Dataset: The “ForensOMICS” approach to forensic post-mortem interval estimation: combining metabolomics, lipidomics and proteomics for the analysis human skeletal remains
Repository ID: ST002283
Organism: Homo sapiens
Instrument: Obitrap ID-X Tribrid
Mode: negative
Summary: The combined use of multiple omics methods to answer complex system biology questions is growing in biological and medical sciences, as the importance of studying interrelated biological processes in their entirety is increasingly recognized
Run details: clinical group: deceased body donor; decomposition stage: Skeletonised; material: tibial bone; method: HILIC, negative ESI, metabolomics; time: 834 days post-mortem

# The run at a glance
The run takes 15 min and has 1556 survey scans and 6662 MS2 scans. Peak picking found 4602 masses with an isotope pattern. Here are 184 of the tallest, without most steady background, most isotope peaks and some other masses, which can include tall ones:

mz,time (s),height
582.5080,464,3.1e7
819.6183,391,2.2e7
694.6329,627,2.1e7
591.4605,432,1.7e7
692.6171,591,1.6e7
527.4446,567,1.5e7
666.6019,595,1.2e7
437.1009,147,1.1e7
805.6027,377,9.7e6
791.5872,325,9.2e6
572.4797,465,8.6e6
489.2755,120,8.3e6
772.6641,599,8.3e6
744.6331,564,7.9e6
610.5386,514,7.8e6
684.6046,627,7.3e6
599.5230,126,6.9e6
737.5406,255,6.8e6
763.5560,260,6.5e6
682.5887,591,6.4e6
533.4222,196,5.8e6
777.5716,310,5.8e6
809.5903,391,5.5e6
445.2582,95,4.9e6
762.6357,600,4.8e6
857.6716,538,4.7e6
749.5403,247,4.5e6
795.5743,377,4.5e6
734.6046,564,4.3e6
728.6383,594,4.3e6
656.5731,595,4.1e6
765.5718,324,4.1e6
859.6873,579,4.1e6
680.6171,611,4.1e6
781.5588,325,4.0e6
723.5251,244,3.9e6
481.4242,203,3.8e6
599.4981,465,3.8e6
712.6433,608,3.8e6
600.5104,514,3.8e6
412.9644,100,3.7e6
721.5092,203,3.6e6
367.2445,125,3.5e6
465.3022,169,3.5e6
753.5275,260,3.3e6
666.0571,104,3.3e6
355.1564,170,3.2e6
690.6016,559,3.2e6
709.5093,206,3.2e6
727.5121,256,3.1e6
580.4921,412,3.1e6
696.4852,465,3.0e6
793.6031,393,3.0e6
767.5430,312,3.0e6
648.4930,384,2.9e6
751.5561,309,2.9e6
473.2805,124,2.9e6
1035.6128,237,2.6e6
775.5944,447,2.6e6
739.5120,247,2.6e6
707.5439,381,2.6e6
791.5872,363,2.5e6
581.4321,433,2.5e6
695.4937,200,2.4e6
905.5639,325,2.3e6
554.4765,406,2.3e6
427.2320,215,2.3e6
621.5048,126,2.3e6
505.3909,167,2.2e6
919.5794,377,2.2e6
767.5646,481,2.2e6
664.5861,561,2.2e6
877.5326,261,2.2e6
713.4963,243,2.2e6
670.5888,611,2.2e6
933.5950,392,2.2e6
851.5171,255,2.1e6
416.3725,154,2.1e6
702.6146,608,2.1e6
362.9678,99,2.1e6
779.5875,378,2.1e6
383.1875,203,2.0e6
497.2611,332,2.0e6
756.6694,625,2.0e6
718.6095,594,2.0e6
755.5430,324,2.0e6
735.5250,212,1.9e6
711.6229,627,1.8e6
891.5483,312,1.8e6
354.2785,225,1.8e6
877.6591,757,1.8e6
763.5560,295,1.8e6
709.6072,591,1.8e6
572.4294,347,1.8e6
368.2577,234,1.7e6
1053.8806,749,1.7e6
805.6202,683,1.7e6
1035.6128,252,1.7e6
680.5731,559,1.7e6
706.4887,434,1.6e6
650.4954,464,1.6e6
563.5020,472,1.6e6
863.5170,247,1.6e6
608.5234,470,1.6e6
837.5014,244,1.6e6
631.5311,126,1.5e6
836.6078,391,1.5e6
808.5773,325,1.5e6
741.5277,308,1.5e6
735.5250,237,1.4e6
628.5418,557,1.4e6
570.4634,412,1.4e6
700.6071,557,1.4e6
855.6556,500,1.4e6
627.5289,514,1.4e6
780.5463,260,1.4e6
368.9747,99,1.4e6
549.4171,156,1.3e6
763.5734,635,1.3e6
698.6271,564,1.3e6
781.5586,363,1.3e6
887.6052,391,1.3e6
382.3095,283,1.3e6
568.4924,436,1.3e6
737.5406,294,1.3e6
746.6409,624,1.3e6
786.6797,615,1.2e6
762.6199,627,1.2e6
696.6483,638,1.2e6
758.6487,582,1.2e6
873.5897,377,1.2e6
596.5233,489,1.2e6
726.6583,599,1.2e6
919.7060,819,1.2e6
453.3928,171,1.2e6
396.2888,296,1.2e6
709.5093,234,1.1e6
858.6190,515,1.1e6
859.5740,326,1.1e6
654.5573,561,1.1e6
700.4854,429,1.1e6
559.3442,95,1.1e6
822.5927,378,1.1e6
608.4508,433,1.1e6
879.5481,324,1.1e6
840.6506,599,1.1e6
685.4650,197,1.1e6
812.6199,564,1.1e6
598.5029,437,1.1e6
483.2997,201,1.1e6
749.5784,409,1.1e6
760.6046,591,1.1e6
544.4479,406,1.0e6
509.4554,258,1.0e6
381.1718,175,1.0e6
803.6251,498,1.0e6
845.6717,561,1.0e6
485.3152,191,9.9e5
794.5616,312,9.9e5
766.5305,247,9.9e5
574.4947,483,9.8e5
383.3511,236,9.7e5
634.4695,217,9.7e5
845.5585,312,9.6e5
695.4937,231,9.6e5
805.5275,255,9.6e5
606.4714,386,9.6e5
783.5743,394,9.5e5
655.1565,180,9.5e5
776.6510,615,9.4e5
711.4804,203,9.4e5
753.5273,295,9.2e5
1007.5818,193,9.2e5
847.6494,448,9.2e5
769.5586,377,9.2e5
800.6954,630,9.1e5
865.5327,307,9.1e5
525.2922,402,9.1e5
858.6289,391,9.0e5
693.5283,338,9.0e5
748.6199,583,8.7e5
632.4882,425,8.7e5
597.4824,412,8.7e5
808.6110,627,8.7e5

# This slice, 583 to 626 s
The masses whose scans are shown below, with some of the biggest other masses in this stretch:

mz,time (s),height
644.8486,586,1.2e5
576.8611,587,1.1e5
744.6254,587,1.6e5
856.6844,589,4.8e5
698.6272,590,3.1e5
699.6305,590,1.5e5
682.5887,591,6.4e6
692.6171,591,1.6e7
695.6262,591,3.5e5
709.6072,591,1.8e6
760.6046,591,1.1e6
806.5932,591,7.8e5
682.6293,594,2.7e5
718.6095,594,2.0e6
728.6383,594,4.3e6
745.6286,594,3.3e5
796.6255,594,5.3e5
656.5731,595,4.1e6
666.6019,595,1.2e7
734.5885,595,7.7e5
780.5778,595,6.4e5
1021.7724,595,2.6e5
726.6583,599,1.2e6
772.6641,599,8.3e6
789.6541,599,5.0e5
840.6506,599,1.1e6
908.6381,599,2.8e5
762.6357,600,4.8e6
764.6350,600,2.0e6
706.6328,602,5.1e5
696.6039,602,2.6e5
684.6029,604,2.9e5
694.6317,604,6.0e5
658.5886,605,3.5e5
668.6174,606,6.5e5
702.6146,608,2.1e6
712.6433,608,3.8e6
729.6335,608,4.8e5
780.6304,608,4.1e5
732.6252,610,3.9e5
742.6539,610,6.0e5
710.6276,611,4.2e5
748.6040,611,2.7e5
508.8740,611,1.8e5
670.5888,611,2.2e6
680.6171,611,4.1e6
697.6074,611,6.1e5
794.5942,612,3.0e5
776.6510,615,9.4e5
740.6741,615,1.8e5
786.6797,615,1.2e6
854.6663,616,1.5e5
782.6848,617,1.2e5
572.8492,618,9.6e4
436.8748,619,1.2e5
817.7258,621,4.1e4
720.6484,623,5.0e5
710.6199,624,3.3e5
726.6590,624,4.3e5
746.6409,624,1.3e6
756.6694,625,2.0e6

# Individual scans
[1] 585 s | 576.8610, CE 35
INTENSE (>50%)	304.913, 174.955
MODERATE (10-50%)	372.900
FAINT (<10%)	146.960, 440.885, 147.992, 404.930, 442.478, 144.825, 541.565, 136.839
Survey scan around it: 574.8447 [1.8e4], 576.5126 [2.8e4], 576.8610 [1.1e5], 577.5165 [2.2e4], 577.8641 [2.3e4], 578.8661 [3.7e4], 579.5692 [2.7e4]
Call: Reads as inorganic or metal-containing ion.

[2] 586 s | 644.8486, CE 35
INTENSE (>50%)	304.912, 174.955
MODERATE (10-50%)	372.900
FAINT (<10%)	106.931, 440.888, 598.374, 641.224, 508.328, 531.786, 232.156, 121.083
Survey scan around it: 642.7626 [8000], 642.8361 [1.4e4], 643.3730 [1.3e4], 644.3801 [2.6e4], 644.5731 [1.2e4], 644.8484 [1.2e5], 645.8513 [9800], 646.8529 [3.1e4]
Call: Reads as inorganic or metal-containing ion.

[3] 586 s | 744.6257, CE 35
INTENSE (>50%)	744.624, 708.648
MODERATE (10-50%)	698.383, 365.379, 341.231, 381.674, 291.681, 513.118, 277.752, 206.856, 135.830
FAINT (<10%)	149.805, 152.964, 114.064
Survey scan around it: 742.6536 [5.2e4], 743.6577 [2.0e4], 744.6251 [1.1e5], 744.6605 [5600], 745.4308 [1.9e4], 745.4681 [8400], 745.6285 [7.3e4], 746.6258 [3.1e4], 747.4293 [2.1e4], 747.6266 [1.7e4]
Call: Ranked ion formulas (unconfirmed): C44H87ClNO5-, score 0.13. Neutral losses: HCl to 708.648.

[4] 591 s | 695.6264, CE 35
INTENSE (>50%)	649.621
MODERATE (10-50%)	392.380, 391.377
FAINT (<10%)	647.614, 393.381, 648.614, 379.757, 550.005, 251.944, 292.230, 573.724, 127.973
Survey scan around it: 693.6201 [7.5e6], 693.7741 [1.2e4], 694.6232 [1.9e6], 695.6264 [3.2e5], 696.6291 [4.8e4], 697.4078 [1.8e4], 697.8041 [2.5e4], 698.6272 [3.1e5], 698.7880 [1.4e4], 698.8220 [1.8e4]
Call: Reads as inorganic or metal-containing ion.

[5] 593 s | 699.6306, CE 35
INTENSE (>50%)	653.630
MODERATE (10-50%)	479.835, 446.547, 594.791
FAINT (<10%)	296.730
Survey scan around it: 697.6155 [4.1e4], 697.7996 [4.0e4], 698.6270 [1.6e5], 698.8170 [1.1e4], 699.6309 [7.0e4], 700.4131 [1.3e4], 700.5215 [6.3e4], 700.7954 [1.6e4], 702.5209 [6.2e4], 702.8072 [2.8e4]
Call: Likely the lipid Cer 41:0;O3 (C41H83NO4, [M+HCOO]-). The selected precursor is its M+1 isotope peak.

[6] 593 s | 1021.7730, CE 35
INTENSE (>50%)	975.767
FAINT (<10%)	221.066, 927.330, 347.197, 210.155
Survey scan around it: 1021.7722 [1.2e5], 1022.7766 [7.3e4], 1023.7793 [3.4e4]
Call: Fragments: 975.767 C55H107O13-, 347.197 C24H27O2-, 221.066 C8H13O7-. Tentative composition C56H109O15-.

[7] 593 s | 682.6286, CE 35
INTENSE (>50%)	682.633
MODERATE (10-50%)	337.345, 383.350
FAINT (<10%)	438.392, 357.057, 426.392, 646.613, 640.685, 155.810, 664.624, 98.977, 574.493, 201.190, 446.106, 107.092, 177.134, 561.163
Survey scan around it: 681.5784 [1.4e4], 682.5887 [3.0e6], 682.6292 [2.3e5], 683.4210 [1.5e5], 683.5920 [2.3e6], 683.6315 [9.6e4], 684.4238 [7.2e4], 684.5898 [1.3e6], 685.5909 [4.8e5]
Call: Ion formula C42H84NO5-; adduct and structure open. Likely class: Sphingolipids. This scan alone may not settle the call. The spectrum may be mixed.

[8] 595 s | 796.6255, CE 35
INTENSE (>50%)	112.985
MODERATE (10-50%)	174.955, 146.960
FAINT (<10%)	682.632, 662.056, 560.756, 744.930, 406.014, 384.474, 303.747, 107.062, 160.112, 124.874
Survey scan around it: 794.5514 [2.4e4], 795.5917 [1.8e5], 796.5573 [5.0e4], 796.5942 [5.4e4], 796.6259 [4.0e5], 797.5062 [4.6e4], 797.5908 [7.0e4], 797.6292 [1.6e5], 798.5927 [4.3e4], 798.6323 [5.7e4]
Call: Tentative composition C44H87NNaO9-. Another ion of the same compound would help confirm this.

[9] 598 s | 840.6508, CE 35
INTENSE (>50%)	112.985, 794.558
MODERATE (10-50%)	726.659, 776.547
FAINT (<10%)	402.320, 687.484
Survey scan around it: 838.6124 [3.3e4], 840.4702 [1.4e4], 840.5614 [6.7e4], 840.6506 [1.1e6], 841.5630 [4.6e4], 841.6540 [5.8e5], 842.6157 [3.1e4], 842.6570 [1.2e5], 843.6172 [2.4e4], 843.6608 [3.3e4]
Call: Tentative composition C46H91NNaO10-. Another ion of the same compound would help confirm this.

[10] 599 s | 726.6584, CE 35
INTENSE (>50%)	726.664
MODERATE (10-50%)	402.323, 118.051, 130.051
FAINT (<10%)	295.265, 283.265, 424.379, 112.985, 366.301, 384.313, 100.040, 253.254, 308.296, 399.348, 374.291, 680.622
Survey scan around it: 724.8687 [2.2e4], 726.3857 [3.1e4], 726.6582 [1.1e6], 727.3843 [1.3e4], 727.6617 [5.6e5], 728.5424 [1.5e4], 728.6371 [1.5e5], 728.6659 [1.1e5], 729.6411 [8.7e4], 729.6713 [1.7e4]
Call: Elutes with scan 9, whose fragments include this mass, so it may be a piece formed before the scan. Without that clue: Likely the lipid Cer 44:0;O5 (C44H89NO6, [M-H]-). Another ion of the same compound would help confirm this.

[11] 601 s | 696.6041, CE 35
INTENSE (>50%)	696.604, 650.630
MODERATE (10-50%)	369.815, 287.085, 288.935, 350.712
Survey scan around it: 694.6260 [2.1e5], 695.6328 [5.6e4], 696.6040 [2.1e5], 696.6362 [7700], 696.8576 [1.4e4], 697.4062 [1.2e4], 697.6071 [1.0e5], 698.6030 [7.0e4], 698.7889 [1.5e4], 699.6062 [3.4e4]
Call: Reads as inorganic or metal-containing ion.

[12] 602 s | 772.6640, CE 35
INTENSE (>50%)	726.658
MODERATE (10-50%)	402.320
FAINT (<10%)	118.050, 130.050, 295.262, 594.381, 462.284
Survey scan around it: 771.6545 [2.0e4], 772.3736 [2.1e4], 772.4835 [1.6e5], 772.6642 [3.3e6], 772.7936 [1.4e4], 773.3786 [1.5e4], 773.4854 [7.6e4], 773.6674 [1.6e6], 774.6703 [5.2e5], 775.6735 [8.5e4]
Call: Comes out with scan 10, and the two masses fit one molecule, C44H89NO6, as [M-H]- there and [M+HCOO]- here. That would make the ion C45H90NO8-.

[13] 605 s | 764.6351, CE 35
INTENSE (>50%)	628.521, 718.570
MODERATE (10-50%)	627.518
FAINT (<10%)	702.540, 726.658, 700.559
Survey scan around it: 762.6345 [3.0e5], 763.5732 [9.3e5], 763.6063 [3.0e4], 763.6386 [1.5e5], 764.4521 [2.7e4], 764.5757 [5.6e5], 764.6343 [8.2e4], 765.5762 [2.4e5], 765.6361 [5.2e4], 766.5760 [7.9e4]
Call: Tentative composition C44H87NNaO7-. Another ion of the same compound would help confirm this. The spectrum may be mixed.

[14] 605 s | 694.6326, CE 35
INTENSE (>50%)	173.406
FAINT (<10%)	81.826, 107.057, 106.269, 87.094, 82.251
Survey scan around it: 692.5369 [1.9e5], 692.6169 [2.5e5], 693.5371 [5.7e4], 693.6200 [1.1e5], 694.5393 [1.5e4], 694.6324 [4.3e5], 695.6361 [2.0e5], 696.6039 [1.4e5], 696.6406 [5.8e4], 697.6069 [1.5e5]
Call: Ion formula C43H84NO5-; adduct and structure open. This scan alone may not settle the call. Some main peaks are unassigned, so the spectrum may be mixed.

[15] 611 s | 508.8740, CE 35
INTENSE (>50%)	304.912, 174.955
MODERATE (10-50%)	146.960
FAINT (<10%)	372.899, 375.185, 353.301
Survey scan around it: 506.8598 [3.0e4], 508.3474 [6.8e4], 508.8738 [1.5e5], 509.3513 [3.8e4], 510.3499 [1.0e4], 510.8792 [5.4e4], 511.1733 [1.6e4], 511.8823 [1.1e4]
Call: Reads as inorganic or metal-containing ion.

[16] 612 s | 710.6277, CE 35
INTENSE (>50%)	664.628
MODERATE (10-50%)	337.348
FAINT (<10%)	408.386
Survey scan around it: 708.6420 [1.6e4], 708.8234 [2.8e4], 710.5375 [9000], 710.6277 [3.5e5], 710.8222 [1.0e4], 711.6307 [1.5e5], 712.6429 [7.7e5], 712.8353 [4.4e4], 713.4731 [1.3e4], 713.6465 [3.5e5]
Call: Assigned product ions: 664.628 C42H82NO4-, 408.386 C26H50NO2-, 337.348 C23H45O-. Likely the lipid Cer 42:1;O3 (C42H83NO4, [M+HCOO]-).

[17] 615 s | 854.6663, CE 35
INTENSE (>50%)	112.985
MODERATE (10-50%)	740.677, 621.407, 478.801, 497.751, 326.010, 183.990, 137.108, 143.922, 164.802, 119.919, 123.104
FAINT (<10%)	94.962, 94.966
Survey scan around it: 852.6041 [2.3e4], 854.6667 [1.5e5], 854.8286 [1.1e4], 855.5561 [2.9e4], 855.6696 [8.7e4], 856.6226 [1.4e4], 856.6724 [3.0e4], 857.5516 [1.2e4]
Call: Tentative composition C47H93NNaO10-. Another ion of the same compound would help confirm this.

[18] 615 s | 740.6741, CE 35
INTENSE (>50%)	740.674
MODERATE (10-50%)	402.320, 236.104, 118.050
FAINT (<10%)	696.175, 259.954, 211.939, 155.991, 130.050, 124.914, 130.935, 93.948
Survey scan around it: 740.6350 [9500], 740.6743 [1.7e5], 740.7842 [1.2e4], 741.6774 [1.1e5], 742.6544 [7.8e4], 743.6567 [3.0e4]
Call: Appears at about the same time as scan 17, whose fragments include this mass, so it may be a piece broken off in the ion source. From this scan alone: Ion formula C45H90NO6-; adduct and structure open. Another ion of the same compound would help confirm this.

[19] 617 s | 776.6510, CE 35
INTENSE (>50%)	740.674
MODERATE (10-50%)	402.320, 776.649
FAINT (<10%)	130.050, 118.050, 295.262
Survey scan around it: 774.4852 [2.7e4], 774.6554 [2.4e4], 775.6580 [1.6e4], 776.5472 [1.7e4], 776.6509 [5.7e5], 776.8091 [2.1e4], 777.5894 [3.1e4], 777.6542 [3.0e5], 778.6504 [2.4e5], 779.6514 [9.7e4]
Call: Assigned product ions: 740.674 C45H90NO6-, 402.320 C22H44NO5-, 130.050 C5H8NO3-. Tentatively the lipid Cer 45:0;O5 (C45H91NO6, [M+Cl]-).

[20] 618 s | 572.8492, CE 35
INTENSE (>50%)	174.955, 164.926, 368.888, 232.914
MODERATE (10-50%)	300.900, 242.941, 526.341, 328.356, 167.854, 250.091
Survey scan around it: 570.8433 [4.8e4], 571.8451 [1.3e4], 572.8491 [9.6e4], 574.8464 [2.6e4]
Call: Reads as inorganic or metal-containing ion.

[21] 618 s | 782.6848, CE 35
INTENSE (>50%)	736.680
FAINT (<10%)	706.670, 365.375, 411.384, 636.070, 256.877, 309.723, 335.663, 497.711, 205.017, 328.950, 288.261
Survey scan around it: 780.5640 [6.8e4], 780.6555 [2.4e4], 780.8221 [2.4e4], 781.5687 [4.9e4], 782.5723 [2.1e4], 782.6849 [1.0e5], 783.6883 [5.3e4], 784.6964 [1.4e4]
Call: Tentative composition C47H92NO7-.

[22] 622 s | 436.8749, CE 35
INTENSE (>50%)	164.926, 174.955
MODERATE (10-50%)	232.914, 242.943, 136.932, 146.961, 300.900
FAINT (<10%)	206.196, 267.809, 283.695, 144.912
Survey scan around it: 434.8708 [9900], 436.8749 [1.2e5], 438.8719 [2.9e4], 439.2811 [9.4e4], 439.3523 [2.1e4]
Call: Reads as inorganic or metal-containing ion.

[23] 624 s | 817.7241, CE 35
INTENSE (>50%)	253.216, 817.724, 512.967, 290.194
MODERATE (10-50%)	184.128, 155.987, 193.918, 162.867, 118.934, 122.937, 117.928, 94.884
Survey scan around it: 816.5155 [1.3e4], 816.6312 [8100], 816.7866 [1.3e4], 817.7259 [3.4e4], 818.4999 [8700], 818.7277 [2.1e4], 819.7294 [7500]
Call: Tentative composition C52H97O6-. This scan alone may not settle the call. Some main peaks are unassigned, so the spectrum may be mixed.

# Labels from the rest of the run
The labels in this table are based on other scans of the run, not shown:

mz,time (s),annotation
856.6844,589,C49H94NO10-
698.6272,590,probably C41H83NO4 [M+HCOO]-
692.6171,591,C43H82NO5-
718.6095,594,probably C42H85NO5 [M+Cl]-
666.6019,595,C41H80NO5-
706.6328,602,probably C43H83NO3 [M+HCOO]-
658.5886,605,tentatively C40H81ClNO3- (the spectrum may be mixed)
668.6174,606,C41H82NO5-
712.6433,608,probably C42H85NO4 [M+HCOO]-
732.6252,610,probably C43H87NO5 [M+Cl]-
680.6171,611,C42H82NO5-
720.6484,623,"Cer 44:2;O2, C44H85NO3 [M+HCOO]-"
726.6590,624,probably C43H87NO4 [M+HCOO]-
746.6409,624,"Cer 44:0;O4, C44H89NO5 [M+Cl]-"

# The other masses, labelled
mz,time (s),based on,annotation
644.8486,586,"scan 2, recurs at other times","probably an inorganic or metal-containing ion (perhaps background, or a peak's tail)"
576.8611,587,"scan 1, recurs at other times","probably an inorganic or metal-containing ion (perhaps background, or a peak's tail)"
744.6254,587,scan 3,unlabelled
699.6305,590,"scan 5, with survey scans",probably an isotope peak of 698.6272
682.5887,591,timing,probably [M+Cl]- of the molecule that gives 692.6171 (C42H81NO3)
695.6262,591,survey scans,probably an isotope peak of 692.6171
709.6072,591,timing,probably [M+NO3]- of the molecule that gives 692.6171 (C42H81NO3)
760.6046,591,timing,probably [M+HCOO+HCOONa]- of the molecule that gives 692.6171 (C42H81NO3)
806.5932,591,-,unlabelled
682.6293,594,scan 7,probably C42H84NO5- (the spectrum may be mixed)
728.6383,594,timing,probably [M+HCOO]- of the molecule that gives 718.6095 (C42H85NO5)
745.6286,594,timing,probably [M+NO3]- of the molecule that gives 718.6095 (C42H85NO5)
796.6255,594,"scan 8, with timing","tentatively C44H87NNaO9-, though it may just be [M+CF3COO]- of the molecule that gives 718.6095 (C42H85NO5)"
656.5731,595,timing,probably [M+Cl]- of the molecule that gives 666.6019 (C40H79NO3)
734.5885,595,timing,probably [M+HCOO+HCOONa]- of the molecule that gives 666.6019 (C40H79NO3)
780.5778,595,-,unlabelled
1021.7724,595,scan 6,tentatively C56H109O15-
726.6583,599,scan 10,"likely Cer 44:0;O5, C44H89NO6 [M-H]-"
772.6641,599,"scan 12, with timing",probably [M+HCOO]- of the molecule that gives 726.6583 (likely Cer 44:0;O5)
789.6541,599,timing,probably [M+NO3]- of the molecule that gives 726.6583 (likely Cer 44:0;O5)
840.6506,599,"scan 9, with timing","tentatively C46H91NNaO10-, though it may just be [M+CF3COO]- of the molecule that gives 726.6583 (likely Cer 44:0;O5)"
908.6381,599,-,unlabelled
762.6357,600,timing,probably [M+Cl]- of the molecule that gives 726.6583 (likely Cer 44:0;O5)
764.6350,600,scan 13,tentatively C44H87NNaO7- (the spectrum may be mixed)
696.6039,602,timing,probably [M+Cl]- of the molecule that gives 706.6328 (C43H83NO3)
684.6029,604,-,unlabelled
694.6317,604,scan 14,probably C43H84NO5- (the spectrum may be mixed)
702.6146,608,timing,probably [M+Cl]- of the molecule that gives 712.6433 (C42H85NO4)
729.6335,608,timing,probably [M+NO3]- of the molecule that gives 712.6433 (C42H85NO4)
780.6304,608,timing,probably [M+HCOO+HCOONa]- of the molecule that gives 712.6433 (C42H85NO4)
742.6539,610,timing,probably [M+HCOO]- of the molecule that gives 732.6252 (C43H87NO5)
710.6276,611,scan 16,"likely Cer 42:1;O3, C42H83NO4 [M+HCOO]-"
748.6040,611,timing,probably [M+HCOO+HCOONa]- of the molecule that gives 680.6171 (C41H81NO3)
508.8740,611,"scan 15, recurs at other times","probably an inorganic or metal-containing ion (perhaps background, or a peak's tail)"
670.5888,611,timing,probably [M+Cl]- of the molecule that gives 680.6171 (C41H81NO3)
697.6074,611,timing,probably [M+NO3]- of the molecule that gives 680.6171 (C41H81NO3)
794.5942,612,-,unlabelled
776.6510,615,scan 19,"tentatively Cer 45:0;O5, C45H91NO6 [M+Cl]-"
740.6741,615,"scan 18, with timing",probably [M-H]- of the molecule that gives 776.6510 (tentatively Cer 45:0;O5)
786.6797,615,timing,probably [M+HCOO]- of the molecule that gives 776.6510 (tentatively Cer 45:0;O5)
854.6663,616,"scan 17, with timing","tentatively C47H93NNaO10-, though it may just be [M+CF3COO]- of the molecule that gives 776.6510 (tentatively Cer 45:0;O5)"
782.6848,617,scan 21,tentatively C47H92NO7-
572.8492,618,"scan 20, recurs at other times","probably an inorganic or metal-containing ion (perhaps background, or a peak's tail)"
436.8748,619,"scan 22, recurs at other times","probably an inorganic or metal-containing ion (perhaps background, or a peak's tail)"
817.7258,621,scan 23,tentatively C52H97O6- (the spectrum may be mixed)
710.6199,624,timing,probably [M+Cl]- of the molecule that gives 720.6484 (Cer 44:2;O2)
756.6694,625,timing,probably [M+HCOO]- of the molecule that gives 746.6409 (Cer 44:0;O4)

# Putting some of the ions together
- At 591 s, 4 masses probably come from one molecule, C42H81NO3: 692.6171 [M+HCOO]-, 682.5887 [M+Cl]-, 709.6072 [M+NO3]- and 760.6046 [M+HCOO+HCOONa]-.
- At 594 s, 3 masses probably come from one molecule, C42H85NO5: 718.6095 [M+Cl]-, 728.6383 [M+HCOO]- and 745.6286 [M+NO3]-.
- At 595 s, 3 masses probably come from one molecule, C40H79NO3: 666.6019 [M+HCOO]-, 656.5731 [M+Cl]- and 734.5885 [M+HCOO+HCOONa]-.
- At 599 s, 4 masses probably come from one molecule, likely Cer 44:0;O5 (C44H89NO6): 726.6583 [M-H]-, 772.6641 [M+HCOO]-, 762.6357 [M+Cl]- and 789.6541 [M+NO3]-.
- At 602 s, 2 masses probably come from one molecule, C43H83NO3: 706.6328 [M+HCOO]- and 696.6039 [M+Cl]-.
- At 608 s, 4 masses probably come from one molecule, C42H85NO4: 712.6433 [M+HCOO]-, 702.6146 [M+Cl]-, 729.6335 [M+NO3]- and 780.6304 [M+HCOO+HCOONa]-.
- At 610 s, 2 masses probably come from one molecule, C43H87NO5: 732.6252 [M+Cl]- and 742.6539 [M+HCOO]-.
- At 611 s, 4 masses probably come from one molecule, C41H81NO3: 680.6171 [M+HCOO]-, 670.5888 [M+Cl]-, 697.6074 [M+NO3]- and 748.6040 [M+HCOO+HCOONa]-.
- At 615 s, 3 masses probably come from one molecule, tentatively Cer 45:0;O5 (C45H91NO6): 776.6510 [M+Cl]-, 740.6741 [M-H]- and 786.6797 [M+HCOO]-.
- At 623 s, 2 masses probably come from one molecule, Cer 44:2;O2 (C44H85NO3): 720.6484 [M+HCOO]- and 710.6199 [M+Cl]-.
- At 624 s, 2 masses probably come from one molecule, Cer 44:0;O4 (C44H89NO5): 746.6409 [M+Cl]- and 756.6694 [M+HCOO]-.